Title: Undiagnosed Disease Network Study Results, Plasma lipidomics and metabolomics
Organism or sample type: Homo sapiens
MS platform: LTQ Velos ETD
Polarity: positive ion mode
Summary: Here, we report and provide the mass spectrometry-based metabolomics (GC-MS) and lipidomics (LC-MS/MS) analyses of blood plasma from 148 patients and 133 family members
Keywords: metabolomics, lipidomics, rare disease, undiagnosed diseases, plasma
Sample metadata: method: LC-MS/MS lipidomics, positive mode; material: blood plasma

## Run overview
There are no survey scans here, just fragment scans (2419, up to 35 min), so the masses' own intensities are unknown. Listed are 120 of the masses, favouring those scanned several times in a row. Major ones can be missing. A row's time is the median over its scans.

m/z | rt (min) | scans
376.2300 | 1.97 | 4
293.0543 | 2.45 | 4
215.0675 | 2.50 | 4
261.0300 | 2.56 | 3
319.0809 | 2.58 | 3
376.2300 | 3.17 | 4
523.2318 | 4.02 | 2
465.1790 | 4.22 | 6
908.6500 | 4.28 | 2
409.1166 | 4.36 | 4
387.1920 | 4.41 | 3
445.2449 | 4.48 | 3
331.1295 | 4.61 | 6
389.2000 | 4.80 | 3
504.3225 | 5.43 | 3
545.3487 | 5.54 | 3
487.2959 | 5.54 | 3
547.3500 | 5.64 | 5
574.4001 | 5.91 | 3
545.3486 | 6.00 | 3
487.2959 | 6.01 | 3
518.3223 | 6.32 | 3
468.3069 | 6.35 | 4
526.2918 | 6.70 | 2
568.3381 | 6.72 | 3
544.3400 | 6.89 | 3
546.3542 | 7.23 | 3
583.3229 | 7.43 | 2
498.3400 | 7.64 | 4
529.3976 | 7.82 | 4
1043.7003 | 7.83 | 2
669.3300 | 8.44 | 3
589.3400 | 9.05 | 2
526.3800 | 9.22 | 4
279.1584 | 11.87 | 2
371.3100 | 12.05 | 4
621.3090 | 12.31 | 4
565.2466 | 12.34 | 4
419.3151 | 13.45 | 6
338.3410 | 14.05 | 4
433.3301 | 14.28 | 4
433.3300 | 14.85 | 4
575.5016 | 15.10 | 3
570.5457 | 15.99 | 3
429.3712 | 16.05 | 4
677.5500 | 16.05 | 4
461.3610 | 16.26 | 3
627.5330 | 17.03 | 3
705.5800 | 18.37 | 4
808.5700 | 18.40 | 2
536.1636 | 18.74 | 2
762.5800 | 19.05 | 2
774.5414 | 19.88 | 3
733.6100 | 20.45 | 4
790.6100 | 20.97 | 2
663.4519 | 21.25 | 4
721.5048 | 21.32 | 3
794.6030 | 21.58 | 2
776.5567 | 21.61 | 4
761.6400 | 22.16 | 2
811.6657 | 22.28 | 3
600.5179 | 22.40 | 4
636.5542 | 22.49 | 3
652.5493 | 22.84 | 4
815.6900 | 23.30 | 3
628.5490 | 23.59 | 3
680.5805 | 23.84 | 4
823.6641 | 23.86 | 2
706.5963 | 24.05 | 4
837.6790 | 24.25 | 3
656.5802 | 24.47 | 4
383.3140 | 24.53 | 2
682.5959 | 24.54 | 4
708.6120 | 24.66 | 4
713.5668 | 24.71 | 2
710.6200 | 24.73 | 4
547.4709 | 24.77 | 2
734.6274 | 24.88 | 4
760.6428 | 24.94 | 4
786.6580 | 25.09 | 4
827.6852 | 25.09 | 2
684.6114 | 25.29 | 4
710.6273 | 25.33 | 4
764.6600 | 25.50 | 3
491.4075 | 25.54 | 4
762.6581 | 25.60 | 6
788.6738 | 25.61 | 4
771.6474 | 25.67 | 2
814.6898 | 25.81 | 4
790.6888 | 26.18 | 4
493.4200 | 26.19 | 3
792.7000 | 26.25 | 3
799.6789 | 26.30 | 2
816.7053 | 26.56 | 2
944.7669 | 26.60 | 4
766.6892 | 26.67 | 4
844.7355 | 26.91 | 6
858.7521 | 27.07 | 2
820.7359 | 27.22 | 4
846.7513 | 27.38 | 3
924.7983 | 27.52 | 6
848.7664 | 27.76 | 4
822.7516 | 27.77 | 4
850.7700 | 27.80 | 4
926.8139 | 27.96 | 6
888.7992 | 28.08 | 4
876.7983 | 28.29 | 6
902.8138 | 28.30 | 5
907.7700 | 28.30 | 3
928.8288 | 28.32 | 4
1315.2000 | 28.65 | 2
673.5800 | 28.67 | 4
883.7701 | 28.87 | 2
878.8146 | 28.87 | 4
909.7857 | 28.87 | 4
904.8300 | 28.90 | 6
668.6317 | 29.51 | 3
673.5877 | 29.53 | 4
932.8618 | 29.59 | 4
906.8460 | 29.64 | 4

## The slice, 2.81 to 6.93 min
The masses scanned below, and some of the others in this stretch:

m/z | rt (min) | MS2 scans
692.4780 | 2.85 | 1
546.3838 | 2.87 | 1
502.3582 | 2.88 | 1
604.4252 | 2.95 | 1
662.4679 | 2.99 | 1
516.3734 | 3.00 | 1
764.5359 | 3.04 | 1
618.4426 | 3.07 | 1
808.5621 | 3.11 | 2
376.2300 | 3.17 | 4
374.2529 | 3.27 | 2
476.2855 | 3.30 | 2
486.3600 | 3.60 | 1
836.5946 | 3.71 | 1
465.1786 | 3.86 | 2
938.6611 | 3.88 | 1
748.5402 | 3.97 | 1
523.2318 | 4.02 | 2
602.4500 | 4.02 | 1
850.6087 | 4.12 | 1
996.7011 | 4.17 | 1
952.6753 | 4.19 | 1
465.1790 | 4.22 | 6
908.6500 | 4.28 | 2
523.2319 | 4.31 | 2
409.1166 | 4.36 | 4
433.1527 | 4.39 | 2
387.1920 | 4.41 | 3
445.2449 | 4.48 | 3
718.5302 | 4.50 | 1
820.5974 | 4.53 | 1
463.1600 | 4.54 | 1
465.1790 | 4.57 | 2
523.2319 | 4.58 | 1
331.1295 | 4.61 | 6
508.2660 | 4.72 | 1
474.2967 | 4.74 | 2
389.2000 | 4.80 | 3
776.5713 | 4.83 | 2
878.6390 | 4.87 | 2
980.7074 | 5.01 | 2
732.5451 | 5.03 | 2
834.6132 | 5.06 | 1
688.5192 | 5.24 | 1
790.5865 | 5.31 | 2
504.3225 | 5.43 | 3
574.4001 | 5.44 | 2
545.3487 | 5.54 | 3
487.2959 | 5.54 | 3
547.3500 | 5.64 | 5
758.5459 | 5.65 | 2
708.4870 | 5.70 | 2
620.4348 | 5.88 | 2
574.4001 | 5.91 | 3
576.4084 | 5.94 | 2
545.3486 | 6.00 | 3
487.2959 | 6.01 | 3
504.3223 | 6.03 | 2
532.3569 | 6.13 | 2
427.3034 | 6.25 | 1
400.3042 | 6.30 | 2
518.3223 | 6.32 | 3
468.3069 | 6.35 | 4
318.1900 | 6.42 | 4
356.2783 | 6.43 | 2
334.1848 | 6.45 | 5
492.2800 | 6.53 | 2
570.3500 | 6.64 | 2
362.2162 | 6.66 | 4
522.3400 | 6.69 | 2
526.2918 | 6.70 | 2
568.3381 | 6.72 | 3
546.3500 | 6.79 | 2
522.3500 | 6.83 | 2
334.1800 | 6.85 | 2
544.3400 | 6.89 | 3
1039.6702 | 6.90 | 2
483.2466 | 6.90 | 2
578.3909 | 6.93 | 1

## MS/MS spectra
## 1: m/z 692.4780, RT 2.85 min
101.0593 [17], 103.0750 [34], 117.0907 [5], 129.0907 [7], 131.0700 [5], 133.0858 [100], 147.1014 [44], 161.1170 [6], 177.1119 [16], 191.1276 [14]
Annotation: Ion C32H70NO14+, likely [M+NH4]+ of C32H66O14; structure open.
Peak assignments: 191.1276 = C9H19O4+; 177.1119 = C8H17O4+; 161.1170 = C8H17O3+; 147.1014 = C7H15O3+; 133.0858 = C6H13O3+; 131.0700 = C6H11O3+; 129.0907 = C7H13O2+; 117.0907 = C6H13O2+; 103.0750 = C5H11O2+; 101.0593 = C5H9O2+

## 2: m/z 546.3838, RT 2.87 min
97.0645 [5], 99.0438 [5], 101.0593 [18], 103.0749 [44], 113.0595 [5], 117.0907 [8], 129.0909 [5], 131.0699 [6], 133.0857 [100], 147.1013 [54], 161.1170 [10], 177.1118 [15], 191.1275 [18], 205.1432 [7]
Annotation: Low-mass fragments fit 161.1170 C8H17O3+, 147.1013 C7H15O3+, 133.0857 C6H13O3+, 131.0699 C6H11O3+, 117.0907 C6H13O2+, 103.0749 C5H11O2+, 101.0593 C5H9O2+, 97.0645 C6H9O+. Commonly read as 133.0857 (polyethylene glycol unit), though other structures fit. Formula: undetermined. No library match.

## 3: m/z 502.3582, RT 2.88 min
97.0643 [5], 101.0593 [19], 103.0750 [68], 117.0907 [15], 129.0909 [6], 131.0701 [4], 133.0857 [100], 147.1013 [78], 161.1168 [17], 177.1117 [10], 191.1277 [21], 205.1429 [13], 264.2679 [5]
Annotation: Tentatively CCCCOCCOCCOCCOCCOCCOCCOCCOCCOCCOC (C23H48O10, [M+NH4]+).
Peak assignments: 264.2679 = C18H34N+; 205.1429 = C10H21O4+; 191.1277 = C9H19O4+; 177.1117 = C8H17O4+; 161.1168 = C8H17O3+; 147.1013 = C7H15O3+; 133.0857 = C6H13O3+; 131.0701 = C6H11O3+; 129.0909 = C7H13O2+; 117.0907 = C6H13O2+; 103.0750 = C5H11O2+; 101.0593 = C5H9O2+; 97.0643 = C6H9O+
Possible structures for C23H48O10 [M+NH4]+ (probability): CCCCOCCOCCOCCOCCOCCOCCOCCOCCOCCOC: 0.51; none of these: 0.49

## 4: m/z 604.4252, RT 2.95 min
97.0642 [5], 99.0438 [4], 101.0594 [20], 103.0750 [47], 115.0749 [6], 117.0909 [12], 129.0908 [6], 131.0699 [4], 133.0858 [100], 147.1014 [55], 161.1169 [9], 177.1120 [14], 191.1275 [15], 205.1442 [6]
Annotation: Ion C28H62NO12+, likely [M+NH4]+ of C28H58O12; structure open. Class: Organooxygen compounds.
Peak assignments: 191.1275 = C9H19O4+; 177.1120 = C8H17O4+; 161.1169 = C8H17O3+; 147.1014 = C7H15O3+; 133.0858 = C6H13O3+; 131.0699 = C6H11O3+; 129.0908 = C7H13O2+; 117.0909 = C6H13O2+; 115.0749 = C6H11O2+; 103.0750 = C5H11O2+; 101.0594 = C5H9O2+; 99.0438 = C5H7O2+; 97.0642 = C6H9O+

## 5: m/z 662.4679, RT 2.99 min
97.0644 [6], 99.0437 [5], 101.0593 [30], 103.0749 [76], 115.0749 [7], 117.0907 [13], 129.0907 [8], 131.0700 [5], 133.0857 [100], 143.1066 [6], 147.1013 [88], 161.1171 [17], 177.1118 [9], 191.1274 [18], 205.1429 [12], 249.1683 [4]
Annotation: Low-mass fragments fit 161.1171 C8H17O3+, 147.1013 C7H15O3+, 143.1066 C8H15O2+, 133.0857 C6H13O3+, 129.0907 C7H13O2+, 117.0907 C6H13O2+, 115.0749 C6H11O2+, 103.0749 C5H11O2+, 101.0593 C5H9O2+, 97.0644 C6H9O+. Commonly read as 133.0857 (polyethylene glycol unit), though other structures fit. Formula: undetermined. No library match.

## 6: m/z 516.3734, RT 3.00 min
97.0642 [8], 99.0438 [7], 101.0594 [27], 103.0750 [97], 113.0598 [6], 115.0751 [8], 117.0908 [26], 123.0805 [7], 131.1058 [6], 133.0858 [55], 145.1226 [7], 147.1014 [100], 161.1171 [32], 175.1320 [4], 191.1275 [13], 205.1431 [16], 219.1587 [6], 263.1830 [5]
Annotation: Ion C24H54NO10+, likely [M+NH4]+ of C24H50O10; structure open. Class: Organooxygen compounds.
Peak assignments: 219.1587 = C11H23O4+; 205.1431 = C10H21O4+; 191.1275 = C9H19O4+; 175.1320 = C9H19O3+; 161.1171 = C8H17O3+; 147.1014 = C7H15O3+; 145.1226 = C8H17O2+; 133.0858 = C6H13O3+; 131.1058 = C7H15O2+; 123.0805 = C8H11O+; 117.0908 = C6H13O2+; 115.0751 = C6H11O2+; 113.0598 = C6H9O2+; 103.0750 = C5H11O2+; 101.0594 = C5H9O2+; 99.0438 = C5H7O2+; 97.0642 = C6H9O+

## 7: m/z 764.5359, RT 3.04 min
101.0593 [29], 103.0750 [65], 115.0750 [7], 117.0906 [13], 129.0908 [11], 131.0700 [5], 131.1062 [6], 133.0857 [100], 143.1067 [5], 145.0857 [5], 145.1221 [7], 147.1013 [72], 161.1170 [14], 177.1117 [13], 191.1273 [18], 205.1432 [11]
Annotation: Low-mass fragments fit 161.1170 C8H17O3+, 147.1013 C7H15O3+, 145.1221 C8H17O2+, 145.0857 C7H13O3+, 133.0857 C6H13O3+, 131.1062 C7H15O2+, 131.0700 C6H11O3+, 129.0908 C7H13O2+, 117.0906 C6H13O2+, 115.0750 C6H11O2+, 103.0750 C5H11O2+, 101.0593 C5H9O2+. Commonly read as 133.0857 (polyethylene glycol unit), though other structures fit. Formula: undetermined. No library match.

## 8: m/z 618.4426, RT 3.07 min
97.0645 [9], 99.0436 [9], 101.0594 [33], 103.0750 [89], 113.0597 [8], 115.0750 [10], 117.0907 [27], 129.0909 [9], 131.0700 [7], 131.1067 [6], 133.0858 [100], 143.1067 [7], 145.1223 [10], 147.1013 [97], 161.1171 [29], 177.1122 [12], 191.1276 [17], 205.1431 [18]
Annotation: Ion C29H64NO12+, likely [M+NH4]+ of C29H60O12; structure open.
Peak assignments: 205.1431 = C10H21O4+; 191.1276 = C9H19O4+; 177.1122 = C8H17O4+; 161.1171 = C8H17O3+; 147.1013 = C7H15O3+; 145.1223 = C8H17O2+; 143.1067 = C8H15O2+; 133.0858 = C6H13O3+; 131.1067 = C7H15O2+; 131.0700 = C6H11O3+; 129.0909 = C7H13O2+; 117.0907 = C6H13O2+; 115.0750 = C6H11O2+; 113.0597 = C6H9O2+; 103.0750 = C5H11O2+; 101.0594 = C5H9O2+; 99.0436 = C5H7O2+; 97.0645 = C6H9O+

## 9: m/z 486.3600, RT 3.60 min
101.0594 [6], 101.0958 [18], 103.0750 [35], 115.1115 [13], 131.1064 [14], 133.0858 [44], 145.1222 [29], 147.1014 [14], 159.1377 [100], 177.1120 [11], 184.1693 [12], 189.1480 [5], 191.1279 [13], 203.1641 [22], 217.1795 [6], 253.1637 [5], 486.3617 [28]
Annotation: Candidate ion formulas, none certain: C27H52NO4S+ 0.83. The first would be C27H51NO4S as [M+H]+. Assuming C27H52NO4S+: assigned product ions: 217.1795 C12H25O3+, 203.1641 C11H23O3+, 191.1279 C9H19O4+, 189.1480 C10H21O3+, 184.1693 C11H22NO+, 159.1377 C9H19O2+, 147.1014 C7H15O3+, 145.1222 C8H17O2+, 131.1064 C7H15O2+, 115.1115 C7H15O+, 103.0750 C5H11O2+, 101.0958 C6H13O+, 101.0594 C5H9O2+. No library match.

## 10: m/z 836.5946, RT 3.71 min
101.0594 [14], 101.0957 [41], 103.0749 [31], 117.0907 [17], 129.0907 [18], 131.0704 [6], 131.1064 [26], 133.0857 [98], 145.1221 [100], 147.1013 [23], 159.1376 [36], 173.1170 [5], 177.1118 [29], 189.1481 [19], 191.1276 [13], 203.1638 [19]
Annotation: Ion C40H86NO16+, likely [M+NH4]+ of C40H82O16; structure open.
Peak assignments: 203.1638 = C11H23O3+; 191.1276 = C9H19O4+; 189.1481 = C10H21O3+; 177.1118 = C8H17O4+; 173.1170 = C9H17O3+; 159.1376 = C9H19O2+; 147.1013 = C7H15O3+; 145.1221 = C8H17O2+; 133.0857 = C6H13O3+; 131.1064 = C7H15O2+; 131.0704 = C6H11O3+; 129.0907 = C7H13O2+; 117.0907 = C6H13O2+; 103.0749 = C5H11O2+; 101.0957 = C6H13O+; 101.0594 = C5H9O2+

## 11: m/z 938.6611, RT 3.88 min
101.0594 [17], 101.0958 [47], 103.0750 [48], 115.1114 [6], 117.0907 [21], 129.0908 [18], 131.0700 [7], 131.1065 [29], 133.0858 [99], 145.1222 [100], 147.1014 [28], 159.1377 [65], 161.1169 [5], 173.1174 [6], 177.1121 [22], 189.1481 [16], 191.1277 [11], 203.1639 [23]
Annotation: Low-mass fragments fit 173.1174 C9H17O3+, 161.1169 C8H17O3+, 159.1377 C9H19O2+, 147.1014 C7H15O3+, 145.1222 C8H17O2+, 133.0858 C6H13O3+, 131.1065 C7H15O2+, 131.0700 C6H11O3+, 129.0908 C7H13O2+, 117.0907 C6H13O2+, 115.1114 C7H15O+, 103.0750 C5H11O2+, 101.0958 C6H13O+, 101.0594 C5H9O2+. Commonly read as 133.0858 (polyethylene glycol unit), though other structures fit. Formula: undetermined. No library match.

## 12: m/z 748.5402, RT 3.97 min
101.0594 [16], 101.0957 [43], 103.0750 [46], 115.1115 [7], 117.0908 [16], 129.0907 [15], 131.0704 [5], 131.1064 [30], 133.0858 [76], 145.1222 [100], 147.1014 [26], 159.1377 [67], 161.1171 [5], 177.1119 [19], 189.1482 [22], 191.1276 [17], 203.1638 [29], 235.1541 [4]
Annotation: Ion C36H78NO14+, likely [M+NH4]+ of C36H74O14; structure open.
Peak assignments: 235.1541 = C11H23O5+; 203.1638 = C11H23O3+; 191.1276 = C9H19O4+; 189.1482 = C10H21O3+; 177.1119 = C8H17O4+; 161.1171 = C8H17O3+; 159.1377 = C9H19O2+; 147.1014 = C7H15O3+; 145.1222 = C8H17O2+; 133.0858 = C6H13O3+; 131.1064 = C7H15O2+; 131.0704 = C6H11O3+; 129.0907 = C7H13O2+; 117.0908 = C6H13O2+; 115.1115 = C7H15O+; 103.0750 = C5H11O2+; 101.0957 = C6H13O+; 101.0594 = C5H9O2+

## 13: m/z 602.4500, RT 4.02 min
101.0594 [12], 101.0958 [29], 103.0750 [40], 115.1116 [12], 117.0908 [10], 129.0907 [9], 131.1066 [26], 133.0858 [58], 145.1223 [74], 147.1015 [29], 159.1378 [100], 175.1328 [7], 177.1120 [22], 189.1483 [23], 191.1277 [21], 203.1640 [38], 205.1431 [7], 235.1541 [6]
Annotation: Low-mass fragments fit 159.1378 C9H19O2+, 147.1015 C7H15O3+, 145.1223 C8H17O2+, 133.0858 C6H13O3+, 131.1066 C7H15O2+, 129.0907 C7H13O2+, 117.0908 C6H13O2+, 115.1116 C7H15O+, 103.0750 C5H11O2+, 101.0958 C6H13O+, 101.0594 C5H9O2+. Commonly read as 133.0858 (polyethylene glycol unit), though other structures fit. Candidate ion formulas, none certain: C35H60N3O5+ 0.17. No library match.

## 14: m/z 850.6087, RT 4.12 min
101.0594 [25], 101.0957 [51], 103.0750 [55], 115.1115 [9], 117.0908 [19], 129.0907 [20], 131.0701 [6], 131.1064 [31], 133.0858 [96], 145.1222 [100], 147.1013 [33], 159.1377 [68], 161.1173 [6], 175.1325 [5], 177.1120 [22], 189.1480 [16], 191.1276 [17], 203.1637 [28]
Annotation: Low-mass fragments fit 161.1173 C8H17O3+, 159.1377 C9H19O2+, 147.1013 C7H15O3+, 145.1222 C8H17O2+, 133.0858 C6H13O3+, 131.1064 C7H15O2+, 131.0701 C6H11O3+, 129.0907 C7H13O2+, 117.0908 C6H13O2+, 115.1115 C7H15O+, 103.0750 C5H11O2+, 101.0957 C6H13O+, 101.0594 C5H9O2+. Commonly read as 133.0858 (polyethylene glycol unit), though other structures fit. Formula: undetermined. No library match.

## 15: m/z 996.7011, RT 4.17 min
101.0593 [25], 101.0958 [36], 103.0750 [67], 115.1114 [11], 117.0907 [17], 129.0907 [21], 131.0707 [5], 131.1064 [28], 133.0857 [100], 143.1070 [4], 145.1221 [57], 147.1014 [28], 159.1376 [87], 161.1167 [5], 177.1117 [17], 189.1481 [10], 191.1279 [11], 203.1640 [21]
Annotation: Low-mass fragments fit 161.1167 C8H17O3+, 159.1376 C9H19O2+, 147.1014 C7H15O3+, 145.1221 C8H17O2+, 133.0857 C6H13O3+, 131.1064 C7H15O2+, 129.0907 C7H13O2+, 117.0907 C6H13O2+, 115.1114 C7H15O+, 103.0750 C5H11O2+, 101.0958 C6H13O+, 101.0593 C5H9O2+. Commonly read as 133.0857 (polyethylene glycol unit), though other structures fit. Formula: undetermined. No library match.

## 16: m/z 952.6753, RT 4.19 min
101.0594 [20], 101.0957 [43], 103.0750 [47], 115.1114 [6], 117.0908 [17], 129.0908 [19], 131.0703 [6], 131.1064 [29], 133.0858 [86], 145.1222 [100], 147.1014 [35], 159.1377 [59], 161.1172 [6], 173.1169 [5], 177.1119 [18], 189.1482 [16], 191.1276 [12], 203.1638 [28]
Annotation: Low-mass fragments fit 173.1169 C9H17O3+, 161.1172 C8H17O3+, 159.1377 C9H19O2+, 147.1014 C7H15O3+, 145.1222 C8H17O2+, 133.0858 C6H13O3+, 131.1064 C7H15O2+, 131.0703 C6H11O3+, 129.0908 C7H13O2+, 117.0908 C6H13O2+, 115.1114 C7H15O+, 103.0750 C5H11O2+, 101.0957 C6H13O+, 101.0594 C5H9O2+. Commonly read as 133.0858 (polyethylene glycol unit), though other structures fit. Formula: undetermined. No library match.

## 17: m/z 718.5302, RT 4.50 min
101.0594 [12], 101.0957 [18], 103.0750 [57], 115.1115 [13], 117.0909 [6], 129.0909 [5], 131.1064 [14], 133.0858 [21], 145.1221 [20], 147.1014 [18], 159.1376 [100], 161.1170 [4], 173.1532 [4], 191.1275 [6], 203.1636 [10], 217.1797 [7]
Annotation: [M+NH4]+ of C35H72O13; a weak lead is CCCCCCCCCCCOCCOCCOCCOCCOCCOCCOCCOCCOCCOCCOCCOCCO or something close to it.
Peak assignments: 217.1797 = C12H25O3+; 203.1636 = C11H23O3+; 191.1275 = C9H19O4+; 173.1532 = C10H21O2+; 161.1170 = C8H17O3+; 159.1376 = C9H19O2+; 147.1014 = C7H15O3+; 145.1221 = C8H17O2+; 133.0858 = C6H13O3+; 131.1064 = C7H15O2+; 129.0909 = C7H13O2+; 117.0909 = C6H13O2+; 115.1115 = C7H15O+; 103.0750 = C5H11O2+; 101.0957 = C6H13O+; 101.0594 = C5H9O2+

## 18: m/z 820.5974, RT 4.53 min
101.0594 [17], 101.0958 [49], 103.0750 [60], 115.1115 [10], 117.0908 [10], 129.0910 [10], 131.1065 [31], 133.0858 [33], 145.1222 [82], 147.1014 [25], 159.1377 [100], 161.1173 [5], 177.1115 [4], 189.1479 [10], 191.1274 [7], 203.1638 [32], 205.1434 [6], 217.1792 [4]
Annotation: Low-mass fragments fit 159.1377 C9H19O2+, 147.1014 C7H15O3+, 145.1222 C8H17O2+, 133.0858 C6H13O3+, 131.1065 C7H15O2+, 129.0910 C7H13O2+, 117.0908 C6H13O2+, 115.1115 C7H15O+, 103.0750 C5H11O2+, 101.0958 C6H13O+, 101.0594 C5H9O2+. Commonly read as 133.0858 (polyethylene glycol unit), though other structures fit. Formula: undetermined. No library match.

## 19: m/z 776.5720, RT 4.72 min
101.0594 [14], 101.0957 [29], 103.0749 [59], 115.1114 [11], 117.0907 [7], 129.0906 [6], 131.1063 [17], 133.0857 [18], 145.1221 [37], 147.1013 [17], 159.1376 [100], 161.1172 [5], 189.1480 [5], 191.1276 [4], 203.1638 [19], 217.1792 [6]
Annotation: Low-mass fragments fit 159.1376 C9H19O2+, 147.1013 C7H15O3+, 145.1221 C8H17O2+, 133.0857 C6H13O3+, 131.1063 C7H15O2+, 129.0906 C7H13O2+, 117.0907 C6H13O2+, 115.1114 C7H15O+, 103.0749 C5H11O2+, 101.0957 C6H13O+, 101.0594 C5H9O2+. Commonly read as 133.0857 (polyethylene glycol unit), though other structures fit. Formula: undetermined. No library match.

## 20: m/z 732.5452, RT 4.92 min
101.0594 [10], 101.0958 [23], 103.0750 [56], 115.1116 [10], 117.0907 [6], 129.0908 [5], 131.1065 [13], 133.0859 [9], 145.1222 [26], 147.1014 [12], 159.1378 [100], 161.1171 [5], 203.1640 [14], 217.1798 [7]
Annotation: Best ion formula, uncertain: C36H78NO13+. Class: Organooxygen compounds.
Peak assignments: 217.1798 = C12H25O3+; 203.1640 = C11H23O3+; 161.1171 = C8H17O3+; 159.1378 = C9H19O2+; 147.1014 = C7H15O3+; 145.1222 = C8H17O2+; 133.0859 = C6H13O3+; 131.1065 = C7H15O2+; 129.0908 = C7H13O2+; 117.0907 = C6H13O2+; 115.1116 = C7H15O+; 103.0750 = C5H11O2+; 101.0958 = C6H13O+; 101.0594 = C5H9O2+

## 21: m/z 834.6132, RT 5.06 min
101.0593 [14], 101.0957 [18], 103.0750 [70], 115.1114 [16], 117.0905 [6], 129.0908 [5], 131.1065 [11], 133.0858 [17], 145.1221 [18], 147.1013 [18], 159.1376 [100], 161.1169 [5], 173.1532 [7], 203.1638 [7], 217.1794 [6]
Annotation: Low-mass fragments fit 173.1532 C10H21O2+, 161.1169 C8H17O3+, 159.1376 C9H19O2+, 147.1013 C7H15O3+, 145.1221 C8H17O2+, 133.0858 C6H13O3+, 131.1065 C7H15O2+, 129.0908 C7H13O2+, 117.0905 C6H13O2+, 115.1114 C7H15O+, 103.0750 C5H11O2+, 101.0957 C6H13O+, 101.0593 C5H9O2+. Commonly read as 133.0858 (polyethylene glycol unit), though other structures fit. Formula: undetermined. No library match.

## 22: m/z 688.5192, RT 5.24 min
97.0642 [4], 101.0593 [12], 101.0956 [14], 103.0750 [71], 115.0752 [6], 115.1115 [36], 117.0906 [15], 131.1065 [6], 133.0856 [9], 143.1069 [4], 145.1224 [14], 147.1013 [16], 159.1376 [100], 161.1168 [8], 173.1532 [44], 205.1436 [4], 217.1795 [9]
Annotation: [M+NH4]+ of C34H70O12; a weak lead is CCCCCCCCOCCOCCOCCOCCOCCOCCOCCOCCOCCOCCOCCOCCCC or something close to it.
Peak assignments: 217.1795 = C12H25O3+; 205.1436 = C10H21O4+; 173.1532 = C10H21O2+; 161.1168 = C8H17O3+; 159.1376 = C9H19O2+; 147.1013 = C7H15O3+; 145.1224 = C8H17O2+; 143.1069 = C8H15O2+; 133.0856 = C6H13O3+; 131.1065 = C7H15O2+; 117.0906 = C6H13O2+; 115.1115 = C7H15O+; 115.0752 = C6H11O2+; 103.0750 = C5H11O2+; 101.0956 = C6H13O+; 101.0593 = C5H9O2+; 97.0642 = C6H9O+

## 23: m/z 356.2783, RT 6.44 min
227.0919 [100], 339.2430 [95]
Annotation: Ion formula C20H38NO4+; adduct and structure open. A better scan would help confirm this. Some main peaks are unassigned, so the spectrum may be mixed.

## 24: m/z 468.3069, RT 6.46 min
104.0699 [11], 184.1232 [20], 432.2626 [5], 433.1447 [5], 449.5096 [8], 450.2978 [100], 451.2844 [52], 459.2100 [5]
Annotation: Best ion formula, uncertain: C22H47NO7P+. Class: Glycerophospholipids. A better scan would help confirm this.
Peak assignments: 450.2978 = C22H45NO6P+; 104.0699 = C4H10NO2+

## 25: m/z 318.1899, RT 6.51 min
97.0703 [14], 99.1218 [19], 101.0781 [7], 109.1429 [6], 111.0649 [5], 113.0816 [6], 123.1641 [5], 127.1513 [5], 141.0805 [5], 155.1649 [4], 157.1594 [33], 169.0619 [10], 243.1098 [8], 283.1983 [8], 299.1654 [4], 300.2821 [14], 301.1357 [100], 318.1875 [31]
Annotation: Ion formula C15H28NO6+; adduct and structure open. A better scan would help confirm this.

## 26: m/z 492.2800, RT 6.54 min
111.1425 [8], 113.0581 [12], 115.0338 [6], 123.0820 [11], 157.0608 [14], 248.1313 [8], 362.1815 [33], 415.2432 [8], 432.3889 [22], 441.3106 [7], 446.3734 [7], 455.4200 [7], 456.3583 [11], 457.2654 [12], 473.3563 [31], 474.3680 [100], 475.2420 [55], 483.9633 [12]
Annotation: Ion formula C23H42NO10+; adduct and structure open. A better scan would help confirm this.

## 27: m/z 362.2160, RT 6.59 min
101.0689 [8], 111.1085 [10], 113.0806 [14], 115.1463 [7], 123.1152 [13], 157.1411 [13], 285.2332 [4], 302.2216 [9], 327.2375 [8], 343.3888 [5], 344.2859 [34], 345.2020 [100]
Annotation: Ion formula C17H32NO7+; adduct and structure open. A better scan would help confirm this.

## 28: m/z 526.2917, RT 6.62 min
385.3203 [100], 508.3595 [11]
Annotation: Best ion formula, uncertain: C27H45NO7P+. A better scan would help confirm this.

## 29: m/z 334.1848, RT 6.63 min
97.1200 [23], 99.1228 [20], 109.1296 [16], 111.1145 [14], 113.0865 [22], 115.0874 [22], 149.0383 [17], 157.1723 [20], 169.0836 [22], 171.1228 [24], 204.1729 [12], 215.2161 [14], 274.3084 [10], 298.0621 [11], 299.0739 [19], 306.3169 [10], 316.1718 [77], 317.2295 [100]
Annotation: Ion formula C15H28NO7+; adduct and structure open. A better scan would help confirm this.

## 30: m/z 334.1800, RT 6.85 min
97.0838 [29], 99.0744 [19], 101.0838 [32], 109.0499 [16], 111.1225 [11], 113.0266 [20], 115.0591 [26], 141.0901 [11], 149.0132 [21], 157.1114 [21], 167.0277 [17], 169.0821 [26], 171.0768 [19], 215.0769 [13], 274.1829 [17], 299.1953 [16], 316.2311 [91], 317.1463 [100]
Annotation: Formula: undetermined. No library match.

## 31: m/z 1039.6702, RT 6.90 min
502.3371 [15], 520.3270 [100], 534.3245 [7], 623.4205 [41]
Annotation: Best ion formula, uncertain: C52H101N2O14P2+. A better scan would help confirm this. Some main peaks are unassigned, so the spectrum may be mixed.

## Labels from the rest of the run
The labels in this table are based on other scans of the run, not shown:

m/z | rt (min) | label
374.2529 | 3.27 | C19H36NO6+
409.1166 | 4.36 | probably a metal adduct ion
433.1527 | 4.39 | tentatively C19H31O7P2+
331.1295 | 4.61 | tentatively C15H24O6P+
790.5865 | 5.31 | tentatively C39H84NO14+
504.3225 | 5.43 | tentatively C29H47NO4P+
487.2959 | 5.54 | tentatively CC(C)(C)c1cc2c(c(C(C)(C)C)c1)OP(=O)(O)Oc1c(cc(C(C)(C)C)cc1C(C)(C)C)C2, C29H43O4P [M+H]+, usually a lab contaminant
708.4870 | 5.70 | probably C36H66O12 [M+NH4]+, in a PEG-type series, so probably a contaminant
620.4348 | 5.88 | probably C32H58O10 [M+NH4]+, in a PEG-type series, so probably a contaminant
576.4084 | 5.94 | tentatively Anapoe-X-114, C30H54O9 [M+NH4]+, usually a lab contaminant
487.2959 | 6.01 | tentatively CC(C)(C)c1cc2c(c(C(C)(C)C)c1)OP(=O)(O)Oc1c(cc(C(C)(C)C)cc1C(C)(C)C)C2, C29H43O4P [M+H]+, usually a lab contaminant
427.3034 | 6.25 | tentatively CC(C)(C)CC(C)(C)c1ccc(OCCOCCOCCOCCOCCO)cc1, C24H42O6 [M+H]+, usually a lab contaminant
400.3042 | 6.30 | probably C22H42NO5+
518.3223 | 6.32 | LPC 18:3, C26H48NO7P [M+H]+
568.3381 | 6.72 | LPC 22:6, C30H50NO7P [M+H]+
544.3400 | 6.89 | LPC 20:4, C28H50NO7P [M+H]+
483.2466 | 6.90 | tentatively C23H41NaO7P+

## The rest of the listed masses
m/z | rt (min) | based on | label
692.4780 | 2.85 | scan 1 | probably C32H66O14 [M+NH4]+
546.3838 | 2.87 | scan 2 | unlabelled
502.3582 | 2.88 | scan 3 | tentatively CCCCOCCOCCOCCOCCOCCOCCOCCOCCOCCOC, C23H48O10 [M+NH4]+, usually a lab contaminant
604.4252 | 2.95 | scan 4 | probably C28H58O12 [M+NH4]+
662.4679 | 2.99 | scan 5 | unlabelled
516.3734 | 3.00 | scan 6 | probably C24H50O10 [M+NH4]+
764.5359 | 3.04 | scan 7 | unlabelled
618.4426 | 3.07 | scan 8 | probably C29H60O12 [M+NH4]+
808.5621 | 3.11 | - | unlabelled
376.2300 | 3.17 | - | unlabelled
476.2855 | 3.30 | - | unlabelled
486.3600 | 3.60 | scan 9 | unlabelled
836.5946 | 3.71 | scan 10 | probably C40H82O16 [M+NH4]+
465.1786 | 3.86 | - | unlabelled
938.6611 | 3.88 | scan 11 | unlabelled
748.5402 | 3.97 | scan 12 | probably C36H74O14 [M+NH4]+
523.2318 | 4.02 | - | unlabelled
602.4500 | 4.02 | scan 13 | unlabelled
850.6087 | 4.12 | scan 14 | unlabelled
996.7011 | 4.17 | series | likely a PEG-type polymer or detergent, one of a series with steps of C2H4O
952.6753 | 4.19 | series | likely a PEG-type polymer or detergent, one of a series with steps of C2H4O
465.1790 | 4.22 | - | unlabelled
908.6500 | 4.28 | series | likely a PEG-type polymer or detergent, one of a series with steps of C2H4O
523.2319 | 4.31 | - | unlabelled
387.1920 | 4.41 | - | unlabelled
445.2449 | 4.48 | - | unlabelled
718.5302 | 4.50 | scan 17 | tentatively CCCCCCCCCCCOCCOCCOCCOCCOCCOCCOCCOCCOCCOCCOCCOCCO or an isomer, C35H72O13 [M+NH4]+, usually a lab contaminant
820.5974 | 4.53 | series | likely a PEG-type polymer or detergent, one of a series with steps of C2H4O
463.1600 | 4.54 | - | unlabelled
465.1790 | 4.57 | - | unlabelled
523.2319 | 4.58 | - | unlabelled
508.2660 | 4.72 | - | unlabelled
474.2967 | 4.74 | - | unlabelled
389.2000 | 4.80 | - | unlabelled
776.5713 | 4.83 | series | likely a PEG-type polymer or detergent, one of a series with steps of C2H4O
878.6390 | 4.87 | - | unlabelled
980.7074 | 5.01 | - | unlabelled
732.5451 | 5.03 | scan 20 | tentatively C36H78NO13+, in a PEG-type series, so probably a contaminant
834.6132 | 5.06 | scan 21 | unlabelled
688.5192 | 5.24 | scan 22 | tentatively CCCCCCCCOCCOCCOCCOCCOCCOCCOCCOCCOCCOCCOCCOCCCC or an isomer, C34H70O12 [M+NH4]+, usually a lab contaminant
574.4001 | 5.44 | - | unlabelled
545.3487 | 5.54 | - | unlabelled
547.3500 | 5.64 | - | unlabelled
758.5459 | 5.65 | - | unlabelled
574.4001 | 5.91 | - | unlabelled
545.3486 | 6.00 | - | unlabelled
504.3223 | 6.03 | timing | probably [M+NH4]+ of the molecule that gives 487.2959 (C29H43O4P), usually a lab contaminant
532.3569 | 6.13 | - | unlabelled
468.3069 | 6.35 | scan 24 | tentatively C22H47NO7P+
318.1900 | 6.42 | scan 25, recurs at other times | probably C15H28NO6+ (perhaps background, or a peak's tail)
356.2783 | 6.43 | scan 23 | probably C20H38NO4+ (the spectrum may be mixed)
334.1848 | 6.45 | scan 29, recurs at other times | probably C15H28NO7+ (perhaps background, or a peak's tail)
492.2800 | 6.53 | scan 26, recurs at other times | probably C23H42NO10+ (perhaps background, or a peak's tail)
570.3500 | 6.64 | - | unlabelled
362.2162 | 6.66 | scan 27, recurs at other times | probably C17H32NO7+ (perhaps background, or a peak's tail)
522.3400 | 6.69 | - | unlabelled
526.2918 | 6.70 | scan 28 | tentatively C27H45NO7P+
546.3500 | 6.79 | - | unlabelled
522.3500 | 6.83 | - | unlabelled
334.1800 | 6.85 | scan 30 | unlabelled
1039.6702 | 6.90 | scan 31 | tentatively C52H101N2O14P2+ (the spectrum may be mixed)
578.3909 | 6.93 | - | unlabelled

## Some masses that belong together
- At 6.01 min, 2 masses probably come from one molecule, tentatively CC(C)(C)c1cc2c(c(C(C)(C)C)c1)OP(=O)(O)Oc1c(cc(C(C)(C)C)cc1C(C)(C)C)C2 (C29H43O4P), usually a lab contaminant: 487.2959 [M+H]+ and 504.3223 [M+NH4]+.